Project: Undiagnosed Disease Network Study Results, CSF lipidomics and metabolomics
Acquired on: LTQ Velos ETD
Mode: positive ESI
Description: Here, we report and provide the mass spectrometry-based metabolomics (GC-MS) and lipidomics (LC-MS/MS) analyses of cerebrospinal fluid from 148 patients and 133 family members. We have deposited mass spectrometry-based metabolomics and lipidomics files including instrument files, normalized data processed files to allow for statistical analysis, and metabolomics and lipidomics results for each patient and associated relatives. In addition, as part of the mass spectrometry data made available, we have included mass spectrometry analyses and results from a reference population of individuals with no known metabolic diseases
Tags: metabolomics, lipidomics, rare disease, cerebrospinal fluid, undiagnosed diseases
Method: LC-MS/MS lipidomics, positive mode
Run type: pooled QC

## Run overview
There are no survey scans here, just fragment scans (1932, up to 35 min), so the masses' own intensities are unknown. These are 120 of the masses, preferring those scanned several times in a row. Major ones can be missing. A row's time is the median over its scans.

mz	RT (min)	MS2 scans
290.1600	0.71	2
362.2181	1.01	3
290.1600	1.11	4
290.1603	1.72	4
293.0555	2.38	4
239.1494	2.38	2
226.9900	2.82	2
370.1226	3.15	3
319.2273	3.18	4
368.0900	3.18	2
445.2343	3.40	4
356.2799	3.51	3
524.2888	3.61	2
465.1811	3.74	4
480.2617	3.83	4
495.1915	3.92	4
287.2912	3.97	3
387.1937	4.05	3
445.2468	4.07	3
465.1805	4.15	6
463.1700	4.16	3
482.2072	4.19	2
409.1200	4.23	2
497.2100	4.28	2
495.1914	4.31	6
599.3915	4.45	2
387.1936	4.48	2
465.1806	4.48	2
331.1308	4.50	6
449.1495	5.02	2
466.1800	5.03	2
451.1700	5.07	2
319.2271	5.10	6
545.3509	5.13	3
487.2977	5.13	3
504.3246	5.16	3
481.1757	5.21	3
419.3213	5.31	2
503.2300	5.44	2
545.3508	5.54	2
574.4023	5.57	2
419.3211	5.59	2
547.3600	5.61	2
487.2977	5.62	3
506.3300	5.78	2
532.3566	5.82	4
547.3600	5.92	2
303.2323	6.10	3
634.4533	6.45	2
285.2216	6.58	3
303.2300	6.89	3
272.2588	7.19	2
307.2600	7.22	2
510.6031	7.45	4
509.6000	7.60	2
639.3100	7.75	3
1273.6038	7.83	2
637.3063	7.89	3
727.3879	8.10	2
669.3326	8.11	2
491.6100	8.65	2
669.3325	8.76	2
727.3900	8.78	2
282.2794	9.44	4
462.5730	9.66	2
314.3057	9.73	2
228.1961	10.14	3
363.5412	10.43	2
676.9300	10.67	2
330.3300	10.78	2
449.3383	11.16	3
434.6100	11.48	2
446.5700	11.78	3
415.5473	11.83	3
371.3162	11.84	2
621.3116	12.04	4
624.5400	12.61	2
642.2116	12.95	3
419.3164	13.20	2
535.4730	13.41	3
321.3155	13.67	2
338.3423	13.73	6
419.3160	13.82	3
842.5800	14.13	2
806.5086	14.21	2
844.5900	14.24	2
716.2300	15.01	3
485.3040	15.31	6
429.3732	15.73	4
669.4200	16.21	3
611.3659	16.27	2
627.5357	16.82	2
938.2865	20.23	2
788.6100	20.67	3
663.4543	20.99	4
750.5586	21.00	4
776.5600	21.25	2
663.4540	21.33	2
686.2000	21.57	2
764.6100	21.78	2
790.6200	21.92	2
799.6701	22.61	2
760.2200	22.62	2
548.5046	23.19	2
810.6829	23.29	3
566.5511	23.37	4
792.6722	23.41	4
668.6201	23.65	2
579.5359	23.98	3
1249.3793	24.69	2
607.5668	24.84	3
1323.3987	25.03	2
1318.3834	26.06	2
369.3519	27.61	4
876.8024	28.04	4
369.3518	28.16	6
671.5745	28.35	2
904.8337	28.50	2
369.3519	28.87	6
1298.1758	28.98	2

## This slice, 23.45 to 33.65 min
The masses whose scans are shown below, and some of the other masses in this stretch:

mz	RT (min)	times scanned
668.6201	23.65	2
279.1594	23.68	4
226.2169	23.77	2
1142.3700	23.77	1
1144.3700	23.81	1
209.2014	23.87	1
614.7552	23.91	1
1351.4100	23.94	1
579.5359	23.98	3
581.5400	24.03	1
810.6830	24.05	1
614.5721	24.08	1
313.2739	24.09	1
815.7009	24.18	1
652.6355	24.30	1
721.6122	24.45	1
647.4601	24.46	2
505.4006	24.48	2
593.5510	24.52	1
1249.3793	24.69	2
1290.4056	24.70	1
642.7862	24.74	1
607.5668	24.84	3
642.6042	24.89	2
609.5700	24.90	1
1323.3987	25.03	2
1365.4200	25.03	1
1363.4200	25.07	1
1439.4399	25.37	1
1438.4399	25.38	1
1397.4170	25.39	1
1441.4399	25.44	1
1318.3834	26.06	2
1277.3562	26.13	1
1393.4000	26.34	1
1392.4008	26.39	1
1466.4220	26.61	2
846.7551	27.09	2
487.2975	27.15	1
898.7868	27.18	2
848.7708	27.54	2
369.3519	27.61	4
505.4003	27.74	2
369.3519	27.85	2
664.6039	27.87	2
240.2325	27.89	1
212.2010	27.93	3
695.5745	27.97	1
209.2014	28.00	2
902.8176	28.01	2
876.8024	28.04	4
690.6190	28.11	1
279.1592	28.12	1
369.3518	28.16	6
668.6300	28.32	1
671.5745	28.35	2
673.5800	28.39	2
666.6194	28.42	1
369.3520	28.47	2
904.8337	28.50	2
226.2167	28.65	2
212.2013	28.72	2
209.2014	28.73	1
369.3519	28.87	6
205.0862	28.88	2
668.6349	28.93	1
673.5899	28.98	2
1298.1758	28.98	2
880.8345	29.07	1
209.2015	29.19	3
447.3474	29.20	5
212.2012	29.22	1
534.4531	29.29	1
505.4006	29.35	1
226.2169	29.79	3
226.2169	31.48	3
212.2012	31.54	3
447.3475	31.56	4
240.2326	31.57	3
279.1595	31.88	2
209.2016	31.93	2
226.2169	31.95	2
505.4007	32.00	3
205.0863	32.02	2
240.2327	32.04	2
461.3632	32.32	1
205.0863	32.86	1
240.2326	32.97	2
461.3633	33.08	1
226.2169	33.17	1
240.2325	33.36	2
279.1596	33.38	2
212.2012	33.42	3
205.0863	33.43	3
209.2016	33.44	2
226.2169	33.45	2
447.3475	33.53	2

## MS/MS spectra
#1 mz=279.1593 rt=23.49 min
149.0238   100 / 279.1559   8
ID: [M+H]+ of C16H22O4; a weak lead is Dibutyl phthalate, CCCCOC(=O)c1ccccc1C(=O)OCCCC or something close to it. Estimated probability 0.52. Class: Benzene and substituted derivatives.
Peak assignments:
- 149.0238: C8H5O3+

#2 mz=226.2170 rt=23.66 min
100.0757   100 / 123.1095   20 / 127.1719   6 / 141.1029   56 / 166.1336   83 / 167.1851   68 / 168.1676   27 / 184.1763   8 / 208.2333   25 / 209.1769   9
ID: Fragments with one fitting formula: 100.0757 C5H10NO+.

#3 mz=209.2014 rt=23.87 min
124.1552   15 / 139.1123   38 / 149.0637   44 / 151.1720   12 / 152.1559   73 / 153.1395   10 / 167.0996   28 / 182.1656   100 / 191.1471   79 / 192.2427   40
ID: Ion formula probably C13H25N2+. A better scan would help confirm this.

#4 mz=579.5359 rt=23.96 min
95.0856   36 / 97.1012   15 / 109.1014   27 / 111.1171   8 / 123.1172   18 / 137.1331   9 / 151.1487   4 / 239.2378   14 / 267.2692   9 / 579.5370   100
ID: Ion formula probably C37H71O4+.
Peak assignments:
- 95.0856: C7H11+
- 97.1012: C7H13+
- 109.1014: C8H13+
- 111.1171: C8H15+
- 123.1172: C9H15+
- 137.1331: C10H17+
- 151.1487: C11H19+
- 239.2378: C16H31O+
- 267.2692: C18H35O+
- 579.5370: precursor

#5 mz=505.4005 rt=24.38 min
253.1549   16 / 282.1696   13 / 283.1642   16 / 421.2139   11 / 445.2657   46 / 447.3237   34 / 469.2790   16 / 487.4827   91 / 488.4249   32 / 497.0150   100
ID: Ion formula probably C30H53N2O4+. A better scan would help confirm this.

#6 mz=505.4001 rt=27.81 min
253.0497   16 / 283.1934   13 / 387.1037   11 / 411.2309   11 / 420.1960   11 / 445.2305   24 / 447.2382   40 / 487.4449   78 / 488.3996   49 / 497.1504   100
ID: Ion formula probably C30H53N2O4+. A better scan would help confirm this.

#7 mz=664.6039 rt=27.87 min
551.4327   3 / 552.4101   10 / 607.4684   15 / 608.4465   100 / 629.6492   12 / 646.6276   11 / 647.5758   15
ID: Ion formula probably C45H78NO2+. Much of the strong signal is not assigned to this ion.

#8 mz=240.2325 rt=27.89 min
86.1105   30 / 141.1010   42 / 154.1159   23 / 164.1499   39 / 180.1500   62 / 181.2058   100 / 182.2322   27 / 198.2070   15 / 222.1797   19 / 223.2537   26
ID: Ion formula probably C15H30NO+. A better scan would help confirm this.

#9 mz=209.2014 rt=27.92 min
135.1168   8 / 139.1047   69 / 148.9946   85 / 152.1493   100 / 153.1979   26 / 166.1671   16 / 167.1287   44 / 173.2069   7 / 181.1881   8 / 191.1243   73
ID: Composition C13H25N2+; not identified further. A better scan would help confirm this.

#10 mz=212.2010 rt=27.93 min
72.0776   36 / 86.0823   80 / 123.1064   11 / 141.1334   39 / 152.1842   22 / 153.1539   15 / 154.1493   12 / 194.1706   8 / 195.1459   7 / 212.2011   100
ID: Ion formula probably C13H26NO+. A better scan would help confirm this. Much of the strong signal is not assigned to this ion.

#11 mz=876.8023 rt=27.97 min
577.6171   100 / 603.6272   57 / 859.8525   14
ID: Composition C55H106NO6+; not identified further. Estimated probability 0.96. Class: Glycerolipids. A better scan would help confirm this.

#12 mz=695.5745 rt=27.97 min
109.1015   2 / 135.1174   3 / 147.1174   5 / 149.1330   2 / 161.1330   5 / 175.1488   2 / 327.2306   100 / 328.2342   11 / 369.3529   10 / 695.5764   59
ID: Probably CE 20:4, C47H76O2, as [M+Na]+. Estimated probability 0.80.
Peak assignments:
- 147.1174: C11H15+
- 161.1330: C12H17+
- 327.2306: C20H32NaO2+
- 369.3529: C27H45+
- 695.5764: precursor

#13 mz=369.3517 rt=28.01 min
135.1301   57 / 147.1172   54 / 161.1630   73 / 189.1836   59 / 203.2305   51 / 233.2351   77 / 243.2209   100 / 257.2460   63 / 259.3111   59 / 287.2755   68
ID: Ion formula probably C27H45+. A better scan would help confirm this. Much of the strong signal is not assigned to this ion.

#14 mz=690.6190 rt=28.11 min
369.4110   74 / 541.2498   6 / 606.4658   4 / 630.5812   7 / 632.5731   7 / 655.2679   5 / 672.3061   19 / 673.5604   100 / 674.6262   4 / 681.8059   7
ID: Ion formula probably C47H80NO2+. A better scan would help confirm this.

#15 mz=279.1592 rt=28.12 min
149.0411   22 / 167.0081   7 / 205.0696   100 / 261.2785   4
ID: Ion formula probably C16H23O4+. Much of the strong signal is not assigned to this ion.

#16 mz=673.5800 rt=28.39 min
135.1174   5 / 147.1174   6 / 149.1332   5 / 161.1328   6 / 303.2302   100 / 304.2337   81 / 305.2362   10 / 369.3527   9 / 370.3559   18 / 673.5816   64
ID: Ion formula probably C45H76NaO2+. What was isolated is the M+2 isotope of that ion. Estimated probability 0.50.

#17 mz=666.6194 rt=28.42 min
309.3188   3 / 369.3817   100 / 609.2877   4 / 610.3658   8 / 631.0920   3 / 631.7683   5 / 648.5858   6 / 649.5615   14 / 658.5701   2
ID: Ion formula probably C45H80NO2+. A better scan would help confirm this. Much of the strong signal is not assigned to this ion.

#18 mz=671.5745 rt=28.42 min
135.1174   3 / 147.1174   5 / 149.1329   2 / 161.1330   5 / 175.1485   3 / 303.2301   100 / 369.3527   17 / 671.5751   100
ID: Level 3: C45H76O2 | [M+Na]+ | CE 18:2 or isomer. Belongs to cholesteryl ester.
Peak assignments:
- 161.1330: C12H17+
- 303.2301: C18H32NaO2+
- 369.3527: C27H45+
- 671.5751: precursor

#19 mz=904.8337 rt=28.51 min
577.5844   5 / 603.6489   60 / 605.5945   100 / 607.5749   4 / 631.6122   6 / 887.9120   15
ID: Composition C57H110NO6+; not identified further. A better scan would help confirm this.

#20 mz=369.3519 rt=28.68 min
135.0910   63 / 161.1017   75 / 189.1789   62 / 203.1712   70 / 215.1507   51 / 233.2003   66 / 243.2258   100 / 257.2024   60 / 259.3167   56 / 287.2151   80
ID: Composition C27H45+; not identified further. A better scan would help confirm this. Much of the strong signal is not assigned to this ion.

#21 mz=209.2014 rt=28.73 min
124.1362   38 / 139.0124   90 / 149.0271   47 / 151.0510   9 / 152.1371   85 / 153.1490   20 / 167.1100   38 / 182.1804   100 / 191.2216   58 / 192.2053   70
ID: Composition C13H25N2+; not identified further. A better scan would help confirm this.

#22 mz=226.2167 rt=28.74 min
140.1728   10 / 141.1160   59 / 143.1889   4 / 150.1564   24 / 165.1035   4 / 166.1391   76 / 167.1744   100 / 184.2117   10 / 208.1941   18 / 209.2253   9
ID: Ion formula probably C14H28NO+. A better scan would help confirm this.

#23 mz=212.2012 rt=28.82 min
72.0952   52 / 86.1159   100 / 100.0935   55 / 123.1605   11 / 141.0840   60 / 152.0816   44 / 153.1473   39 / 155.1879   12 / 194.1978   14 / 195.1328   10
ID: Ion formula probably C13H26NO+. Much of the strong signal is not assigned to this ion.

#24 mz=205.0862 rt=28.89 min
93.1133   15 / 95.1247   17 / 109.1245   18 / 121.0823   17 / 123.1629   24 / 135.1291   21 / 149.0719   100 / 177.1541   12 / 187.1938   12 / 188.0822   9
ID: Composition C12H13O3+; not identified further. A better scan would help confirm this. Much of the strong signal is not assigned to this ion.

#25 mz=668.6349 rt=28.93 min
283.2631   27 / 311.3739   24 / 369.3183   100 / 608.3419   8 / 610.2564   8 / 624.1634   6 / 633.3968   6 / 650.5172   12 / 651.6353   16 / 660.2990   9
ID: Ion formula probably C45H82NO2+. A better scan would help confirm this.

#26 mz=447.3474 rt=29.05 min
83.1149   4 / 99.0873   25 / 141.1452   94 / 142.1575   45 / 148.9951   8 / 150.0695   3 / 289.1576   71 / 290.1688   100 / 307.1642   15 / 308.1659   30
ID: Ion formula probably C28H47O4+. A better scan would help confirm this. Much of the strong signal is not assigned to this ion.

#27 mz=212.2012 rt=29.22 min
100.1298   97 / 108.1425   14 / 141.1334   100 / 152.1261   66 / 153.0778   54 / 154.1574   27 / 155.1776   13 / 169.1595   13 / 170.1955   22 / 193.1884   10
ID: Ion formula probably C13H26NO+.

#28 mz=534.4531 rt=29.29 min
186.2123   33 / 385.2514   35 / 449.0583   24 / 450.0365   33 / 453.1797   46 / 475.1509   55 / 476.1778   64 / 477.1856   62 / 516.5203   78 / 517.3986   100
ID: Ion formula probably C33H60NO4+. A better scan would help confirm this.

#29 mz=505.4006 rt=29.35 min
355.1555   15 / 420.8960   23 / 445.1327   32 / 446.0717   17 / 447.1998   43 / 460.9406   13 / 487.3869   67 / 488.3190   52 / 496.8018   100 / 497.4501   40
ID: Ion formula probably C30H53N2O4+. A better scan would help confirm this.

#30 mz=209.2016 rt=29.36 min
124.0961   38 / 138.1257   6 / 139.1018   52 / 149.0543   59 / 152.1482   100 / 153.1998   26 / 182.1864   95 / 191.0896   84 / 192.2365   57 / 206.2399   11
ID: Reads as siloxane background ion. A better scan would help confirm this. Estimated probability 0.83.

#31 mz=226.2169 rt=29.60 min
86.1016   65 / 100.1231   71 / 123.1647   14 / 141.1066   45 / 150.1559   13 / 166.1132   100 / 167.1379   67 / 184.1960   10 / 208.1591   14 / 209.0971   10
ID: Ion formula probably C14H28NO+. A better scan would help confirm this. Much of the strong signal is not assigned to this ion.

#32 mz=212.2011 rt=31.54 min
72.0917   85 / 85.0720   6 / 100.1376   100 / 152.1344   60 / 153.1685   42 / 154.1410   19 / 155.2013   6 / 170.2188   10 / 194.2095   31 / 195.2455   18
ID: Ion formula probably C13H26NO+. A better scan would help confirm this.

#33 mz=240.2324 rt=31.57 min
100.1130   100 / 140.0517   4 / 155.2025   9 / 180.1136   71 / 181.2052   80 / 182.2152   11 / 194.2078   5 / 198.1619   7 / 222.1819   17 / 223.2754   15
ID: Ion formula probably C15H30NO+.

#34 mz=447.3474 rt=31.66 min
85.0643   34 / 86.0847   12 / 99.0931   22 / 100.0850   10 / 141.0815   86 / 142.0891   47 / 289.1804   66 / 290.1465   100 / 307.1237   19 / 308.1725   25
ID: Likely formula C28H46O4 ([M+H]+, ion C28H47O4+). Much of the strong signal is not assigned to this ion.

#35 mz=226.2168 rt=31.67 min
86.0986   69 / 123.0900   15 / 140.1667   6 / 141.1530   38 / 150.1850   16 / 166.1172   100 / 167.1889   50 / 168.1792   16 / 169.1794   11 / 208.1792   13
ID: Ion formula probably C14H28NO+. A better scan would help confirm this.

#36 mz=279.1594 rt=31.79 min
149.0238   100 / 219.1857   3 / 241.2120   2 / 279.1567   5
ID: Likely formula C16H22O4 ([M+H]+, ion C16H23O4+). Estimated probability 0.83. Class: Benzene and substituted derivatives.
Peak assignments:
- 149.0238: C8H5O3+
- 279.1567: precursor
Ranked candidates for C16H22O4 [M+H]+:
- Dibutyl phthalate, CCCCOC(=O)c1ccccc1C(=O)OCCCC (0.30)
- Diisobutyl phthalate, CC(C)COC(=O)c1ccccc1C(=O)OCC(C)C (0.07)
- Octyl hydrogen phthalate, CCCCCCCCOC(=O)c1ccccc1C(=O)O (0.07)
- not listed (0.56)

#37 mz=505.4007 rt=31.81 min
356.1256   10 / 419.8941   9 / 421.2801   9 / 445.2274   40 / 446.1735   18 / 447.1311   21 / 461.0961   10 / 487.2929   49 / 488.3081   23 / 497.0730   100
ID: Ion formula probably C30H53N2O4+. A better scan would help confirm this. Much of the strong signal is not assigned to this ion.

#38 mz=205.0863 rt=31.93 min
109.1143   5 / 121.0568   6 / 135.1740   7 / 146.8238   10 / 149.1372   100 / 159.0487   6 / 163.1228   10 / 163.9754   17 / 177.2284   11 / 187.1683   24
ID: Composition C12H13O3+; not identified further. A better scan would help confirm this. Much of the strong signal is not assigned to this ion.

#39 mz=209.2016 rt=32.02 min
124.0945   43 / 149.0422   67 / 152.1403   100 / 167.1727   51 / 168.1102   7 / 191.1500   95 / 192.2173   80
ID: Ion formula probably C13H25N2+. A better scan would help confirm this.

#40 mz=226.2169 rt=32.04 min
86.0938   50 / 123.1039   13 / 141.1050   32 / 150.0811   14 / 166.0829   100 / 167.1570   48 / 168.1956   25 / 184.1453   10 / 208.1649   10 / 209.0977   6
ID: Ion formula probably C14H28NO+. A better scan would help confirm this.

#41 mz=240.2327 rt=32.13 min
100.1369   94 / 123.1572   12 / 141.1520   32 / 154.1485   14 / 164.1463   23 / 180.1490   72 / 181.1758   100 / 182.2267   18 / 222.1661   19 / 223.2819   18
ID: Ion formula probably C15H30NO+. A better scan would help confirm this.

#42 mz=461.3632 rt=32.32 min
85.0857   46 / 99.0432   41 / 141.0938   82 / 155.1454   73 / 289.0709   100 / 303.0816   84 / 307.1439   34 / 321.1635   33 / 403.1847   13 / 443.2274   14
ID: Ion formula probably C29H49O4+. This ion alone may not settle the call. Much of the strong signal is not assigned to this ion.

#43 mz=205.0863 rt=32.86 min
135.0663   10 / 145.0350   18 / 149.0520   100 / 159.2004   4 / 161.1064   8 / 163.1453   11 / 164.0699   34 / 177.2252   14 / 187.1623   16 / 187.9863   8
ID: Ion formula probably C12H13O3+. A better scan would help confirm this. Much of the strong signal is not assigned to this ion.

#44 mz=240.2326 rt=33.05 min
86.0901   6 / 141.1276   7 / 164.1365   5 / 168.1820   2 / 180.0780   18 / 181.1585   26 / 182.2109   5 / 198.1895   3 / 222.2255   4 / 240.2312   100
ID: Neutral losses: C3H9N to 181.1585. Fragments with one fitting formula: 141.1276 C9H17O+.

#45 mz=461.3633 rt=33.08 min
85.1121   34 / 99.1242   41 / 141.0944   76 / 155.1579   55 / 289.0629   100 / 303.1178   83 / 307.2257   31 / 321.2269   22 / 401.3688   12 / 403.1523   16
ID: Ion formula probably C29H49O4+. This ion alone may not settle the call. Much of the strong signal is not assigned to this ion.

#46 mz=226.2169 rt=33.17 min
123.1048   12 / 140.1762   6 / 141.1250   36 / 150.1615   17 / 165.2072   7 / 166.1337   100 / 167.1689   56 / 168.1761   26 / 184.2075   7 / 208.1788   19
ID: Ion formula probably C14H28NO+. A better scan would help confirm this.

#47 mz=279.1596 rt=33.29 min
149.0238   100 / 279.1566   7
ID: Likely formula C16H22O4 ([M+H]+, ion C16H23O4+). Estimated probability 0.84. Class: Benzene and substituted derivatives.
Peak assignments:
- 149.0238: C8H5O3+
- 279.1566: precursor
Ranked candidates for C16H22O4 [M+H]+:
- Dibutyl phthalate, CCCCOC(=O)c1ccccc1C(=O)OCCCC (0.30)
- Diisobutyl phthalate, CC(C)COC(=O)c1ccccc1C(=O)OCC(C)C (0.07)
- Octyl hydrogen phthalate, CCCCCCCCOC(=O)c1ccccc1C(=O)O (0.07)
- not listed (0.56)

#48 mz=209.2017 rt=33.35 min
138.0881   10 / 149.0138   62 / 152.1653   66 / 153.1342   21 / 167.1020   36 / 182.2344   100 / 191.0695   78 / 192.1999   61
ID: Ion formula probably C13H25N2+. A better scan would help confirm this.

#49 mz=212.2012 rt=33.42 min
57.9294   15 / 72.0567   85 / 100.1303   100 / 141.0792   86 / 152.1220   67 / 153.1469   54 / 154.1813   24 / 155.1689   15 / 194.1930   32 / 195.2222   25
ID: Ion formula probably C13H26NO+.

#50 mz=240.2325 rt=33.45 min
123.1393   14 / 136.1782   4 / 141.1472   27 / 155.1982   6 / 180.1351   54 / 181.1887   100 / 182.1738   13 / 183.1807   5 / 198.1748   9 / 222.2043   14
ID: Ion formula probably C15H30NO+. A better scan would help confirm this.

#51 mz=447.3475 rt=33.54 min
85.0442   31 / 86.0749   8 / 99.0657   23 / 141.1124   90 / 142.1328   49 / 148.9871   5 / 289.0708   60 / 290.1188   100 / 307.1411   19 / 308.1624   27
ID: Ion formula probably C28H47O4+. A better scan would help confirm this. Much of the strong signal is not assigned to this ion.

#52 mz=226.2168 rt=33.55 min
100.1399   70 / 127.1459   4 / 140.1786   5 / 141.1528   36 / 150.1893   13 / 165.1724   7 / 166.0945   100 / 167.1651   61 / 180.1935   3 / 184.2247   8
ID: Ion formula probably C14H28NO+. A better scan would help confirm this.

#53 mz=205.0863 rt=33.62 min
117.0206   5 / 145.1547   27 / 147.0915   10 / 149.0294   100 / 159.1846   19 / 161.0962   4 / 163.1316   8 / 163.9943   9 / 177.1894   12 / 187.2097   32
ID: Ion formula probably C12H13O3+. A better scan would help confirm this. Much of the strong signal is not assigned to this ion.

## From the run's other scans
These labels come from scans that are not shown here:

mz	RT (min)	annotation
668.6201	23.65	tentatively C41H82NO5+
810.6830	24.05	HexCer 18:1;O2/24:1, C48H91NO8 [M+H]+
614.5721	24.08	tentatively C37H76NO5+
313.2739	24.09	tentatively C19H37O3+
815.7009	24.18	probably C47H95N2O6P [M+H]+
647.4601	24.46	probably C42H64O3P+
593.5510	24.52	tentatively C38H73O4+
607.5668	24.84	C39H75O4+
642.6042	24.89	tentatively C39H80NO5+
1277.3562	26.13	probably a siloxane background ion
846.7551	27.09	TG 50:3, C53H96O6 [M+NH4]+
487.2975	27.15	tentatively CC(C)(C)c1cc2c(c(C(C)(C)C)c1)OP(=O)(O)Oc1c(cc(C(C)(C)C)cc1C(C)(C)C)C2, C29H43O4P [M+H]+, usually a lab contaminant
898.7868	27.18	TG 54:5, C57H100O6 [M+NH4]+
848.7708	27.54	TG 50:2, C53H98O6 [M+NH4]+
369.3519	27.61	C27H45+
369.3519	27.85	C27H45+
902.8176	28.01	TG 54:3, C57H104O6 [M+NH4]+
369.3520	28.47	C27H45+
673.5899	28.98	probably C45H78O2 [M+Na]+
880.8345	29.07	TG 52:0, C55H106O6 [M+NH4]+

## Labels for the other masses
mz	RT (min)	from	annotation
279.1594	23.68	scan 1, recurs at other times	tentatively Dibutyl phthalate or an isomer, C16H22O4 [M+H]+, usually a lab contaminant (perhaps background, or a peak's tail)
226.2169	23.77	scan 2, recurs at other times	unlabelled (perhaps background, or a peak's tail)
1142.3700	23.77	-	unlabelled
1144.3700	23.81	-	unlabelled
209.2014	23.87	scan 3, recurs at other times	tentatively C13H25N2+ (perhaps background, or a peak's tail)
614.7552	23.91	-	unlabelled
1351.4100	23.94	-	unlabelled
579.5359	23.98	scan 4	tentatively C37H71O4+
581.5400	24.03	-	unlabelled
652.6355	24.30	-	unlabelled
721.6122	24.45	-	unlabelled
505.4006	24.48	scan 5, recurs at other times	tentatively C30H53N2O4+ (perhaps background, or a peak's tail)
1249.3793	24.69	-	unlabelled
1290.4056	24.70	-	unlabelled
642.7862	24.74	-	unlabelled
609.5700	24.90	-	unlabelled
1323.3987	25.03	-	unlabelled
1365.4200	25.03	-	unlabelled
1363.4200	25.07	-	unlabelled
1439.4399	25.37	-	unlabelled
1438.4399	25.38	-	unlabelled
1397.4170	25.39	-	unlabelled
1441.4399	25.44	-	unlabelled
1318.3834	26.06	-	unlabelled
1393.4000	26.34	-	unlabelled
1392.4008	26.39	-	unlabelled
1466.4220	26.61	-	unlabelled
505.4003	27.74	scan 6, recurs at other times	tentatively C30H53N2O4+ (perhaps background, or a peak's tail)
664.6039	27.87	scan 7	tentatively C45H78NO2+ (the spectrum may be mixed)
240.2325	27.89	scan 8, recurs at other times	tentatively C15H30NO+ (perhaps background, or a peak's tail)
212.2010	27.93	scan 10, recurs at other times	tentatively C13H26NO+ (the spectrum may be mixed) (perhaps background, or a peak's tail)
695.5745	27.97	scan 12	likely CE 20:4, C47H76O2 [M+Na]+
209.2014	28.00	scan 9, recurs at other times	probably C13H25N2+ (perhaps background, or a peak's tail)
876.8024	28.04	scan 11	probably C55H106NO6+
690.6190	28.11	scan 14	tentatively C47H80NO2+
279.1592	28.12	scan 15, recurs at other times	tentatively C16H23O4+ (the spectrum may be mixed) (perhaps background, or a peak's tail)
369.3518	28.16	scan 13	tentatively C27H45+ (the spectrum may be mixed)
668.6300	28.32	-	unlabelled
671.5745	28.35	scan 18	tentatively CE 18:2 or an isomer, C45H76O2 [M+Na]+
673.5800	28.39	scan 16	perhaps an isotope peak of C45H76NaO2+
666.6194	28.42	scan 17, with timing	probably [M+NH4]+ of the molecule that gives 671.5745 (tentatively CE 18:2 or an isomer)
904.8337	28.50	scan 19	probably C57H110NO6+
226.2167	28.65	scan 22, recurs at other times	tentatively C14H28NO+ (perhaps background, or a peak's tail)
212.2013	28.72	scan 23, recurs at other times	tentatively C13H26NO+ (the spectrum may be mixed) (perhaps background, or a peak's tail)
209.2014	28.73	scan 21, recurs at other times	probably C13H25N2+ (perhaps background, or a peak's tail)
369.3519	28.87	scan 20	probably C27H45+ (the spectrum may be mixed)
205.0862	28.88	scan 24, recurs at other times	probably C12H13O3+ (the spectrum may be mixed) (perhaps background, or a peak's tail)
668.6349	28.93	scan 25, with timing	probably [M+NH4]+ of the molecule that gives 673.5899 (C45H78O2)
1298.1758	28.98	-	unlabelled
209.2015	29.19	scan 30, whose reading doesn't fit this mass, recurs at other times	unlabelled (perhaps background, or a peak's tail)
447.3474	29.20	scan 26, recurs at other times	tentatively C28H47O4+ (the spectrum may be mixed) (perhaps background, or a peak's tail)
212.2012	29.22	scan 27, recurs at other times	tentatively C13H26NO+ (perhaps background, or a peak's tail)
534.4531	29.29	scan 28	tentatively C33H60NO4+
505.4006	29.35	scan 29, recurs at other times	tentatively C30H53N2O4+ (perhaps background, or a peak's tail)
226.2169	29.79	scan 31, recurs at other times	tentatively C14H28NO+ (the spectrum may be mixed) (perhaps background, or a peak's tail)
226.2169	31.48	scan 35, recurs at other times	tentatively C14H28NO+ (perhaps background, or a peak's tail)
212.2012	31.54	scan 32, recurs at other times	tentatively C13H26NO+ (perhaps background, or a peak's tail)
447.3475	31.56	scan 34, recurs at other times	probably C28H46O4 [M+H]+ (the spectrum may be mixed) (perhaps background, or a peak's tail)
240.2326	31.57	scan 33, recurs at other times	tentatively C15H30NO+ (perhaps background, or a peak's tail)
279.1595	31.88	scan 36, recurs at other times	probably C16H22O4 [M+H]+ (perhaps background, or a peak's tail)
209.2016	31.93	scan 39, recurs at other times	tentatively C13H25N2+ (perhaps background, or a peak's tail)
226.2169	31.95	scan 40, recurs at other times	tentatively C14H28NO+ (perhaps background, or a peak's tail)
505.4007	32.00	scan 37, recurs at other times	tentatively C30H53N2O4+ (the spectrum may be mixed) (perhaps background, or a peak's tail)
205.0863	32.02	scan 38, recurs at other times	probably C12H13O3+ (the spectrum may be mixed) (perhaps background, or a peak's tail)
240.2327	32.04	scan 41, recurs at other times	tentatively C15H30NO+ (perhaps background, or a peak's tail)
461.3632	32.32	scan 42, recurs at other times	tentatively C29H49O4+ (the spectrum may be mixed) (perhaps background, or a peak's tail)
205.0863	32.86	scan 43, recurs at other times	tentatively C12H13O3+ (the spectrum may be mixed) (perhaps background, or a peak's tail)
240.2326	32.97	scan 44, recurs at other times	unlabelled (perhaps background, or a peak's tail)
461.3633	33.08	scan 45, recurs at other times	tentatively C29H49O4+ (the spectrum may be mixed) (perhaps background, or a peak's tail)
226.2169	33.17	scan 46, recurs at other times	tentatively C14H28NO+ (perhaps background, or a peak's tail)
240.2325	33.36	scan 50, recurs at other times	tentatively C15H30NO+ (perhaps background, or a peak's tail)
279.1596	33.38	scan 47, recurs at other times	probably C16H22O4 [M+H]+ (perhaps background, or a peak's tail)
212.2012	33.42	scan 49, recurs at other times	tentatively C13H26NO+ (perhaps background, or a peak's tail)
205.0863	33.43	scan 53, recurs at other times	tentatively C12H13O3+ (the spectrum may be mixed) (perhaps background, or a peak's tail)
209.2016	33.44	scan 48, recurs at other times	tentatively C13H25N2+ (perhaps background, or a peak's tail)
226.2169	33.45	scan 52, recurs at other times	tentatively C14H28NO+ (perhaps background, or a peak's tail)
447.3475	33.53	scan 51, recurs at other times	tentatively C28H47O4+ (the spectrum may be mixed) (perhaps background, or a peak's tail)

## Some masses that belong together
- At 28.35 min, 2 masses probably come from one molecule, tentatively CE 18:2 or an isomer (C45H76O2): 671.5745 [M+Na]+ and 666.6194 [M+NH4]+.
- At 28.98 min, 2 masses probably come from one molecule, C45H78O2: 673.5899 [M+Na]+ and 668.6349 [M+NH4]+.